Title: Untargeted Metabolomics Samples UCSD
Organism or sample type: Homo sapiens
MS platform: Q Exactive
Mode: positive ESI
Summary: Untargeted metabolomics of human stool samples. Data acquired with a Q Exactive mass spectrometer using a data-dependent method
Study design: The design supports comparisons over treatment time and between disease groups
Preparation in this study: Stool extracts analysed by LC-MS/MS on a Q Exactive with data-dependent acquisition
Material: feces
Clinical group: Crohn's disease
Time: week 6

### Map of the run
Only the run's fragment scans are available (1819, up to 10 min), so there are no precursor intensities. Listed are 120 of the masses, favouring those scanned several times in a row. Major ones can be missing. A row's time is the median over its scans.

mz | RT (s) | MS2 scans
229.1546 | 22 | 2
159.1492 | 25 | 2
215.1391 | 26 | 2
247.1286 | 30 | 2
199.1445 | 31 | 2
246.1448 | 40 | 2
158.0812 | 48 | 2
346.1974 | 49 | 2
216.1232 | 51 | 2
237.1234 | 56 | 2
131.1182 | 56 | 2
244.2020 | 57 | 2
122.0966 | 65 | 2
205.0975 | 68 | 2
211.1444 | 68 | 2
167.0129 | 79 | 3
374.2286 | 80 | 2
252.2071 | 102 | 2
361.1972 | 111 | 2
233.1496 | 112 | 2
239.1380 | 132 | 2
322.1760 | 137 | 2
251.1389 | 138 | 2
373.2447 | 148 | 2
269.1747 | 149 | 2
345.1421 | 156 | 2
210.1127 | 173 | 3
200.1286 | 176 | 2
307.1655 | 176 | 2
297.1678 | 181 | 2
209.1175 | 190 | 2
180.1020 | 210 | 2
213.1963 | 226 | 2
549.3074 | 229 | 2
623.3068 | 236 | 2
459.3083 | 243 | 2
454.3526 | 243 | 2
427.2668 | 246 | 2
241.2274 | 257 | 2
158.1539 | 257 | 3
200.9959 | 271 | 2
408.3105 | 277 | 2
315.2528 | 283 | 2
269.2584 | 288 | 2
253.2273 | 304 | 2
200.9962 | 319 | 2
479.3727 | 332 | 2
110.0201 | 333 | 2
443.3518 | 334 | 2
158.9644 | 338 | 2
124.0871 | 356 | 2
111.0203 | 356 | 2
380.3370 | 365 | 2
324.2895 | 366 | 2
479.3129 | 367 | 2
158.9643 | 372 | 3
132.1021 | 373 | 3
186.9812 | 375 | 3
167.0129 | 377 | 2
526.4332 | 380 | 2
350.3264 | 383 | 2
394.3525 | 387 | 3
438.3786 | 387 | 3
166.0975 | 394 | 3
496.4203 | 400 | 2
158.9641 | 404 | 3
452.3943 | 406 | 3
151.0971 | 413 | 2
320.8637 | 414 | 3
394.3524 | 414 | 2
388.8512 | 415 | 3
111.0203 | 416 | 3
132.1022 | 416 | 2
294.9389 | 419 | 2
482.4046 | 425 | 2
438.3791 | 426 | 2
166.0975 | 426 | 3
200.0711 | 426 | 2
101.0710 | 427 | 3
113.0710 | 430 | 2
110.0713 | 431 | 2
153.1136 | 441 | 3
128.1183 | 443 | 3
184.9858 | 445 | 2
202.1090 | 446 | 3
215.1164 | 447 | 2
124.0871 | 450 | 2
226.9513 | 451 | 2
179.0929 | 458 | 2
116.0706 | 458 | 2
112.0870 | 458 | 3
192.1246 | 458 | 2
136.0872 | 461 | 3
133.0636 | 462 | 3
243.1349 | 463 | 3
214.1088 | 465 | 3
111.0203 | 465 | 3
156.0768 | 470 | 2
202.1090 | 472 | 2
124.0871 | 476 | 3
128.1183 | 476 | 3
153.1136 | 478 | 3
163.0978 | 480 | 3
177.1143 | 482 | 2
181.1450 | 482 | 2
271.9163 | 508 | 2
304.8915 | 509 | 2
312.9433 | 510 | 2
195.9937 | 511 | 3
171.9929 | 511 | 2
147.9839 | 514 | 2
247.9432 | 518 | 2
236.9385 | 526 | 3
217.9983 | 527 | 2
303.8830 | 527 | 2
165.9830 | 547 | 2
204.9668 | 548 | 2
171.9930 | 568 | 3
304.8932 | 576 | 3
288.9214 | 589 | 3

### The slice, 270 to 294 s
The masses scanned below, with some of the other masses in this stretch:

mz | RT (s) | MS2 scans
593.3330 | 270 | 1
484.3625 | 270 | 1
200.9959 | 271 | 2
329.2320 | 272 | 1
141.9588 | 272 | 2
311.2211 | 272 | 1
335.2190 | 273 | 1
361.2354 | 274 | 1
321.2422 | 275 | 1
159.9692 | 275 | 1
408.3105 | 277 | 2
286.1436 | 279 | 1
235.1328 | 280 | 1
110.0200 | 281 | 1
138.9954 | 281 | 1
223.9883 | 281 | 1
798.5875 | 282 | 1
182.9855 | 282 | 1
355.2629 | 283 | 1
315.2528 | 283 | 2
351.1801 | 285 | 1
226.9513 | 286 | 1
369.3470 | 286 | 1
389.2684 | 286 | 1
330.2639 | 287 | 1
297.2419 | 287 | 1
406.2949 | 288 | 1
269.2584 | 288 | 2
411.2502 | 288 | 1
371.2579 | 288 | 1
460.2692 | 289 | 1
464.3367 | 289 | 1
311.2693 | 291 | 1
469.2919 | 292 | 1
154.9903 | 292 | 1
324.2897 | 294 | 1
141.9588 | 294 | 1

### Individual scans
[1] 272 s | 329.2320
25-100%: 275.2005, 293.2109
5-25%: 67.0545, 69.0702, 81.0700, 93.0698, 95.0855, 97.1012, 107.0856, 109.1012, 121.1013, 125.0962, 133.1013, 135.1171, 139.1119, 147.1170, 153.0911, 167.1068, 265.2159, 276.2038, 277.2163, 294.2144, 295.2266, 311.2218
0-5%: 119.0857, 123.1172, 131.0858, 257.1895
Ion formula C18H33O5+; adduct and structure open. Class: Fatty Acyls.
Assigned peaks:
- 67.0545 C5H7+
- 69.0702 C5H9+
- 81.0700 C6H9+
- 93.0698 C7H9+
- 95.0855 C7H11+
- 97.1012 C7H13+
- 107.0856 C8H11+
- 109.1012 C8H13+
- 119.0857 C9H11+
- 121.1013 C9H13+
- 123.1172 C9H15+
- 125.0962 C8H13O+
- 131.0858 C10H11+
- 133.1013 C10H13+
- 135.1171 C10H15+
- 139.1119 C9H15O+
- 147.1170 C11H15+
- 153.0911 C9H13O2+
- 167.1068 C10H15O2+
- 257.1895 C18H25O+
- 265.2159 C17H29O2+ (loss of CH2O2 + H2O)
- 275.2005 C18H27O2+ (loss of 3 H2O)
- 293.2109 C18H29O3+ (loss of 2 H2O)
- 311.2218 C18H31O4+ (loss of H2O)

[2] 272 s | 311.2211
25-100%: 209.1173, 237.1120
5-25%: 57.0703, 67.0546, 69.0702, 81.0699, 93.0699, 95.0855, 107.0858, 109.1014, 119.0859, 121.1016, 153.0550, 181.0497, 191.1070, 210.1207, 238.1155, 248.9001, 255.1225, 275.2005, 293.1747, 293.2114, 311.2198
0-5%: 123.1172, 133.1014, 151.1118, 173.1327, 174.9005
Ion formula C18H31O4+; adduct and structure open. Much of the strong signal is not assigned to this ion.

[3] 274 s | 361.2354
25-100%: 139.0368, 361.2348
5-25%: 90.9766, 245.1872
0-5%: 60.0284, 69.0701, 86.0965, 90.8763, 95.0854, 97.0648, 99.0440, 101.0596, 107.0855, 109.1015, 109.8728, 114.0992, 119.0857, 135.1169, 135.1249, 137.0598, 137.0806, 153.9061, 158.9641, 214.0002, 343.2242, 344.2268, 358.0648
Ion C20H34NaO4+, likely [M+Na]+ of C20H34O4; structure open.
Assigned peaks:
- 95.0854 C7H11+
- 97.0648 C6H9O+
- 99.0440 C5H7O2+
- 137.0598 C8H9O2+
- 139.0368 C5H8NaO3+
- 245.1872 C15H26NaO+
- 343.2242 C20H32NaO3+ (loss of H2O)
- 361.2348 precursor

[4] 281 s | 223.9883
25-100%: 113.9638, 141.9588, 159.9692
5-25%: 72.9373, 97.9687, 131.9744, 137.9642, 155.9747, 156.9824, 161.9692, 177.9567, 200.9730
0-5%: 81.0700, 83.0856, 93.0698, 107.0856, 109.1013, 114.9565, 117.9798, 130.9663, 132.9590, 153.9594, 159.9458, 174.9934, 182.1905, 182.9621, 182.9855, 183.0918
Likely inorganic or metal-containing ion.

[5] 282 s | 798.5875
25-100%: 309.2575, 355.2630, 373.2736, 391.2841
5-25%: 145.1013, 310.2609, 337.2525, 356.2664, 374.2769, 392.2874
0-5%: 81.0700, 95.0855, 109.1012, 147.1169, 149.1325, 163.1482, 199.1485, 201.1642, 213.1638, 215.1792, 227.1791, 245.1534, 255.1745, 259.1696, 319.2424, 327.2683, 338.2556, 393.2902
[2M+NH4]+ of C24H38O4; probably 12-Ketolithocholic acid, CC(CCC(=O)O)C1CCC2C3CCC4CC(O)CCC4(C)C3CC(=O)C12C or a near isomer. Another ion of the same compound would help confirm this.
Assigned peaks:
- 145.1013 C11H13+
- 309.2575 C23H33+
- 337.2525 C24H33O+
- 355.2630 C24H35O2+
- 373.2736 C24H37O3+
- 391.2841 C24H39O4+

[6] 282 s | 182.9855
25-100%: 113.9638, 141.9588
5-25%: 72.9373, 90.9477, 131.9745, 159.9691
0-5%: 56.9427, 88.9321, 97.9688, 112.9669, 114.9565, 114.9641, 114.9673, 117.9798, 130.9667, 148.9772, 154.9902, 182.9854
Likely inorganic or metal-containing ion.

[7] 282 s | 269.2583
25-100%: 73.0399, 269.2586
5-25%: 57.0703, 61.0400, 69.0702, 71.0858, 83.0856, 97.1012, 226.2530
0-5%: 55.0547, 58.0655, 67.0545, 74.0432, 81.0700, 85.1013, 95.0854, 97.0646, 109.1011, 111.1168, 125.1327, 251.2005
Ion C16H33N2O+, likely [M+H]+ of C16H32N2O; structure open.
Assigned peaks:
- 57.0703 C4H9+
- 69.0702 C5H9+
- 71.0858 C5H11+
- 73.0399 C2H5N2O+
- 83.0856 C6H11+
- 97.1012 C7H13+
- 111.1168 C8H15+
- 226.2530 C15H32N+ (loss of HNCO)
- 269.2586 precursor

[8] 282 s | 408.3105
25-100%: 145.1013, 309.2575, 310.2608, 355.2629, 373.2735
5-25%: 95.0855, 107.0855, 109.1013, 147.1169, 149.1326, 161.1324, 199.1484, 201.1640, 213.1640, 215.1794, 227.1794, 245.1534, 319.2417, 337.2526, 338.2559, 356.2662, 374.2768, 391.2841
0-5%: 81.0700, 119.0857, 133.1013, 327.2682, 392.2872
Elutes with scan 5, and the two masses fit one molecule, C24H38O4, as [2M+NH4]+ there and [M+NH4]+ here. Tentative: 12-Ketolithocholic acid (C24H38O4, [M+NH4]+), CC(CCC(=O)O)C1CCC2C3CCC4CC(O)CCC4(C)C3CC(=O)C12C, or a close isomer.
Assigned peaks:
- 81.0700 C6H9+
- 95.0855 C7H11+
- 107.0855 C8H11+
- 109.1013 C8H13+
- 119.0857 C9H11+
- 133.1013 C10H13+
- 145.1013 C11H13+
- 147.1169 C11H15+
- 149.1326 C11H17+
- 161.1324 C12H17+
- 199.1484 C15H19+
- 201.1640 C15H21+
- 213.1640 C16H21+
- 215.1794 C16H23+
- 309.2575 C23H33+
- 337.2526 C24H33O+
- 355.2629 C24H35O2+ (loss of 2 H2O + NH3)
- 373.2735 C24H37O3+ (loss of H2O + NH3)
- 391.2841 C24H39O4+ (loss of NH3)

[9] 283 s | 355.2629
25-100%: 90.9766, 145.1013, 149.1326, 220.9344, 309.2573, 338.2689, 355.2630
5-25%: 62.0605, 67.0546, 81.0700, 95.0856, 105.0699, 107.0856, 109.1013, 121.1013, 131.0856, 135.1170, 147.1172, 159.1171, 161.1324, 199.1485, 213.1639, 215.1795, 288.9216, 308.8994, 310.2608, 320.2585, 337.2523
Elutes with scan 5, and together they fit one molecule, C24H38O4, as [2M+NH4]+ there and [M+H-2H2O]+ here. The ion is then C24H35O2+.
Structure candidates, most likely first:
- 12-Ketolithocholic acid, CC(CCC(=O)O)C1CCC2C3CCC4CC(O)CCC4(C)C3CC(=O)C12C as [M+H-2H2O]+, p=0.16
- CC(C=CC(=O)O)C1CCC2C3CCC4CCCCC4(C)C3CC(=O)C12C as [M+H-H2O]+, p=0.05
- other, p=0.79
Assigned peaks:
- 67.0546 C5H7+
- 81.0700 C6H9+
- 95.0856 C7H11+
- 105.0699 C8H9+
- 107.0856 C8H11+
- 109.1013 C8H13+
- 121.1013 C9H13+
- 131.0856 C10H11+
- 135.1170 C10H15+
- 145.1013 C11H13+
- 147.1172 C11H15+
- 149.1326 C11H17+
- 159.1171 C12H15+
- 161.1324 C12H17+
- 199.1485 C15H19+
- 213.1639 C16H21+
- 215.1795 C16H23+
- 309.2573 C23H33+ (loss of CH2O2)
- 337.2523 C24H33O+ (loss of H2O)
- 355.2630 precursor

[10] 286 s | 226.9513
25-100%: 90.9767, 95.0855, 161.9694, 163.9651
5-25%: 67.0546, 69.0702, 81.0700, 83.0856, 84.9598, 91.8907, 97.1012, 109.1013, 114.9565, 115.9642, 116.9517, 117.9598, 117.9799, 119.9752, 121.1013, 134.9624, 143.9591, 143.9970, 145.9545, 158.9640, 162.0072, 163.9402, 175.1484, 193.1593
Likely salt cluster ion.

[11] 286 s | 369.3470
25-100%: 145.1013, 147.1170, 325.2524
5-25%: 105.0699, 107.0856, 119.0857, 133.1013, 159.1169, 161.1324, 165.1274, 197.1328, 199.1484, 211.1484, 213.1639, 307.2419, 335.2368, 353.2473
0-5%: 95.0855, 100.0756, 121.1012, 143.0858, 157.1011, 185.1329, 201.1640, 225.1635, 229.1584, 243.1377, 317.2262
Ion formula C22H45N2O2+; adduct and structure open. This scan alone may not settle the call. Much of the strong signal is not assigned to this ion.

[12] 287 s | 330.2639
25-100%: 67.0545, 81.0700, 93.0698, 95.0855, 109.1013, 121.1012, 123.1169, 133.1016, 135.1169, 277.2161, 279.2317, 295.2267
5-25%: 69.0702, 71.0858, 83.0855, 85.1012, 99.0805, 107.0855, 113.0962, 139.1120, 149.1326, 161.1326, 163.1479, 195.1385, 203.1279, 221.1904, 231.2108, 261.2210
Ion formula C18H36NO4+; adduct and structure open.
Assigned peaks:
- 67.0545 C5H7+
- 69.0702 C5H9+
- 71.0858 C5H11+
- 81.0700 C6H9+
- 83.0855 C6H11+
- 85.1012 C6H13+
- 93.0698 C7H9+
- 95.0855 C7H11+
- 99.0805 C6H11O+
- 107.0855 C8H11+
- 109.1013 C8H13+
- 113.0962 C7H13O+
- 121.1012 C9H13+
- 123.1169 C9H15+
- 133.1016 C10H13+
- 135.1169 C10H15+
- 139.1120 C9H15O+
- 149.1326 C11H17+
- 161.1326 C12H17+
- 163.1479 C12H19+
- 203.1279 C10H19O4+
- 221.1904 C15H25O+
- 231.2108 C17H27+
- 277.2161 C18H29O2+ (loss of 2 H2O + NH3)
- 295.2267 C18H31O3+ (loss of H2O + NH3)

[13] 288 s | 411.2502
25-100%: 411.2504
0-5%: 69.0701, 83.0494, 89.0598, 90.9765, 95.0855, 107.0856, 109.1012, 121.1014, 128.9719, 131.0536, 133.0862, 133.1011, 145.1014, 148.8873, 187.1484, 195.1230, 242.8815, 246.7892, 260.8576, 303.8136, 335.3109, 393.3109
Tentative composition C24H36NaO4+.
Assigned peaks:
- 69.0701 C5H9+
- 83.0494 C5H7O+
- 95.0855 C7H11+
- 107.0856 C8H11+
- 109.1012 C8H13+
- 121.1014 C9H13+
- 133.1011 C10H13+
- 145.1014 C11H13+
- 187.1484 C14H19+
- 411.2504 precursor

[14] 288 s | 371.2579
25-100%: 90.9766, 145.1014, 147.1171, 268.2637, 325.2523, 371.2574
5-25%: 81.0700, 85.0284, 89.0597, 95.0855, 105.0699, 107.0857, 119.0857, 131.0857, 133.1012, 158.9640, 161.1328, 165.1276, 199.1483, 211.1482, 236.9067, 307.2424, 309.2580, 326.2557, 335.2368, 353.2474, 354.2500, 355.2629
Ion formula C24H35O3+; adduct and structure open.
Structure candidates for C24H36O4 [M+H-H2O]+, most likely first:
- 3,12-Diketocholanic acid, CC(CCC(=O)O)C1CCC2C3CCC4CC(=O)CCC4(C)C3CC(=O)C12C, p=0.42
- other, p=0.58
Assigned peaks:
- 81.0700 C6H9+
- 85.0284 C4H5O2+
- 95.0855 C7H11+
- 105.0699 C8H9+
- 107.0857 C8H11+
- 119.0857 C9H11+
- 131.0857 C10H11+
- 133.1012 C10H13+
- 145.1014 C11H13+
- 147.1171 C11H15+
- 161.1328 C12H17+
- 165.1276 C11H17O+
- 199.1483 C15H19+
- 211.1482 C16H19+
- 307.2424 C23H31+ (loss of CH2O2 + H2O)
- 309.2580 C23H33+ (loss of CH2O3)
- 325.2523 C23H33O+ (loss of CH2O2)
- 335.2368 C24H31O+ (loss of 2 H2O)
- 353.2474 C24H33O2+ (loss of H2O)
- 371.2574 precursor

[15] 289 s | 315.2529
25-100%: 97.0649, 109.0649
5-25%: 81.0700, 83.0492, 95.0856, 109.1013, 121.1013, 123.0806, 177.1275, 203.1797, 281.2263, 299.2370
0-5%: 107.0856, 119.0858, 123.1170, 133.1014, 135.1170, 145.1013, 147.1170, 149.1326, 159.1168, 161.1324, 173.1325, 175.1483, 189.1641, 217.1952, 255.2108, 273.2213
Tentative composition C18H35O4+.
Assigned peaks:
- 81.0700 C6H9+
- 83.0492 C5H7O+
- 95.0856 C7H11+
- 97.0649 C6H9O+
- 107.0856 C8H11+
- 109.0649 C7H9O+
- 109.1013 C8H13+
- 121.1013 C9H13+
- 123.0806 C8H11O+
- 135.1170 C10H15+
- 149.1326 C11H17+
- 203.1797 C15H23+

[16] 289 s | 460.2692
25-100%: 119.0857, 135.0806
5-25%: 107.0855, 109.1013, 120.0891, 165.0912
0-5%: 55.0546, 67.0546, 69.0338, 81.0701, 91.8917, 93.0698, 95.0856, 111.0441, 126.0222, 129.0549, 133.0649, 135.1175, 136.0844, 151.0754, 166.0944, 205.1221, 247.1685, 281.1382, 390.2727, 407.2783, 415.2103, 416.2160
Ranked ion formulas (unconfirmed): C26H38NO6+, score 0.61. Under C26H38NO6+: assigned product ions: 165.0912 C10H13O2+, 135.0806 C9H11O+, 119.0857 C9H11+, 109.1013 C8H13+, 107.0855 C8H11+, 95.0856 C7H11+. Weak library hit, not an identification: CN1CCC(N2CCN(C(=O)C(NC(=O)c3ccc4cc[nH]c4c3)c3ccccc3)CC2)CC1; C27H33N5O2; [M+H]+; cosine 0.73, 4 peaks.

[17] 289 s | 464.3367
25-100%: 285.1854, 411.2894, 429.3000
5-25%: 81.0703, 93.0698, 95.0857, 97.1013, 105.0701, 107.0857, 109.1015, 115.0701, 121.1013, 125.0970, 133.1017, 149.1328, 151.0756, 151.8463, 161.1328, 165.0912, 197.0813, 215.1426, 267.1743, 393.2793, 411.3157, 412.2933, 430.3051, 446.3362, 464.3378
Ion C27H46NO5+, likely [M+NH4]+ of C27H42O5; structure open. Class: Steroids and steroid derivatives.
Assigned peaks:
- 81.0703 C6H9+
- 93.0698 C7H9+
- 95.0857 C7H11+
- 97.1013 C7H13+
- 105.0701 C8H9+
- 107.0857 C8H11+
- 109.1015 C8H13+
- 121.1013 C9H13+
- 125.0970 C8H13O+
- 133.1017 C10H13+
- 149.1328 C11H17+
- 151.0756 C9H11O2+
- 161.1328 C12H17+
- 165.0912 C10H13O2+
- 197.0813 C10H13O4+
- 215.1426 C15H19O+
- 393.2793 C27H37O2+
- 411.2894 C27H39O3+ (loss of 2 H2O + NH3)
- 429.3000 C27H41O4+ (loss of H2O + NH3)
- 464.3378 precursor

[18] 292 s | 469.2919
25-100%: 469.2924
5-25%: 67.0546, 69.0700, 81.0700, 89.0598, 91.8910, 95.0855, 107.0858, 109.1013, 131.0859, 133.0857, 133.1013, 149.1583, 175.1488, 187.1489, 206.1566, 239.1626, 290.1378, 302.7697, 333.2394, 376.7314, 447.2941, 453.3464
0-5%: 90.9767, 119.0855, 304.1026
Comes out with scan 17, and the two masses fit one molecule, C27H42O5, as [M+NH4]+ there and [M+Na]+ here. That would make the ion C27H42NaO5+.
Assigned peaks:
- 67.0546 C5H7+
- 69.0700 C5H9+
- 81.0700 C6H9+
- 95.0855 C7H11+
- 107.0858 C8H11+
- 109.1013 C8H13+
- 119.0855 C9H11+
- 131.0859 C10H11+
- 133.1013 C10H13+
- 175.1488 C13H19+
- 187.1489 C14H19+
- 239.1626 C12H24NaO3+
- 333.2394 C19H34NaO3+
- 469.2924 precursor

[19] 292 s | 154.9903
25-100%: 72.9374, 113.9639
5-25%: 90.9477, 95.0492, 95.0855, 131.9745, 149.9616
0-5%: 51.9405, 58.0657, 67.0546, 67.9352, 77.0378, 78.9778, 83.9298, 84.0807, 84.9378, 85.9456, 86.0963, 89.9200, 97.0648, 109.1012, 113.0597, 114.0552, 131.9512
Likely inorganic or metal-containing ion.

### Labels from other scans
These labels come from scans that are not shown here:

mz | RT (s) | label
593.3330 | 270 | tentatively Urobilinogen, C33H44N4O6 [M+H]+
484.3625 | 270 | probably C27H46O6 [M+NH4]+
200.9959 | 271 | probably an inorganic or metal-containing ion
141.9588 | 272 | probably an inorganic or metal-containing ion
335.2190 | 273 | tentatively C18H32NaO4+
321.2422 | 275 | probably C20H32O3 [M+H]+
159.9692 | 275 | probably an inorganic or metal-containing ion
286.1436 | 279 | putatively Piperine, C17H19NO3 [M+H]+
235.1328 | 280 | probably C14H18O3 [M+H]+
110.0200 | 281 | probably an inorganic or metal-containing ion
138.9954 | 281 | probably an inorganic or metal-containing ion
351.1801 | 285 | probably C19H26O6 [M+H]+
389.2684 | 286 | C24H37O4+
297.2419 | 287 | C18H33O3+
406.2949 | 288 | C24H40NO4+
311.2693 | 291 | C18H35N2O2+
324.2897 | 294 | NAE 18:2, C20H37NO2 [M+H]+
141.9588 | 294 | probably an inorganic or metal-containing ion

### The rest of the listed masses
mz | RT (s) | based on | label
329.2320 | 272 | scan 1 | C18H33O5+
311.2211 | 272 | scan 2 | probably C18H31O4+ (the spectrum may be mixed)
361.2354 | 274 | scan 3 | probably C20H34O4 [M+Na]+
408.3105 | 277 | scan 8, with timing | probably [M+NH4]+ of the molecule that gives 798.5875 (likely 12-Ketolithocholic acid or an isomer)
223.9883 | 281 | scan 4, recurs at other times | probably an inorganic or metal-containing ion (perhaps background, or a peak's tail)
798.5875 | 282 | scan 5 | likely 12-Ketolithocholic acid or an isomer, C24H38O4 [2M+NH4]+
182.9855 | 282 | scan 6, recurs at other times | probably an inorganic or metal-containing ion (perhaps background, or a peak's tail)
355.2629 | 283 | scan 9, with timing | probably [M+H-2H2O]+ of the molecule that gives 798.5875 (likely 12-Ketolithocholic acid or an isomer)
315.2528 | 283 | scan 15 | tentatively C18H35O4+
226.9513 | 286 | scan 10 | probably a salt cluster ion
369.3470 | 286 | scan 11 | probably C22H45N2O2+ (the spectrum may be mixed)
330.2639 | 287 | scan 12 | C18H36NO4+
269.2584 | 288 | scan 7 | probably C16H32N2O [M+H]+
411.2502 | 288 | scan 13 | tentatively C24H36NaO4+
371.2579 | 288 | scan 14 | C24H35O3+
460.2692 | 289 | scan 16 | no label
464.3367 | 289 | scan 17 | probably C27H42O5 [M+NH4]+
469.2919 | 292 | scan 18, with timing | probably [M+Na]+ of the molecule that gives 464.3367 (C27H42O5)
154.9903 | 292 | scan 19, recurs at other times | probably an inorganic or metal-containing ion (perhaps background, or a peak's tail)

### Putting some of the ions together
- At 282 s, 3 masses probably come from one molecule, likely 12-Ketolithocholic acid or an isomer (C24H38O4): 798.5875 [2M+NH4]+, 408.3105 [M+NH4]+ and 355.2629 [M+H-2H2O]+.
- At 289 s, 2 masses probably come from one molecule, C27H42O5: 464.3367 [M+NH4]+ and 469.2919 [M+Na]+.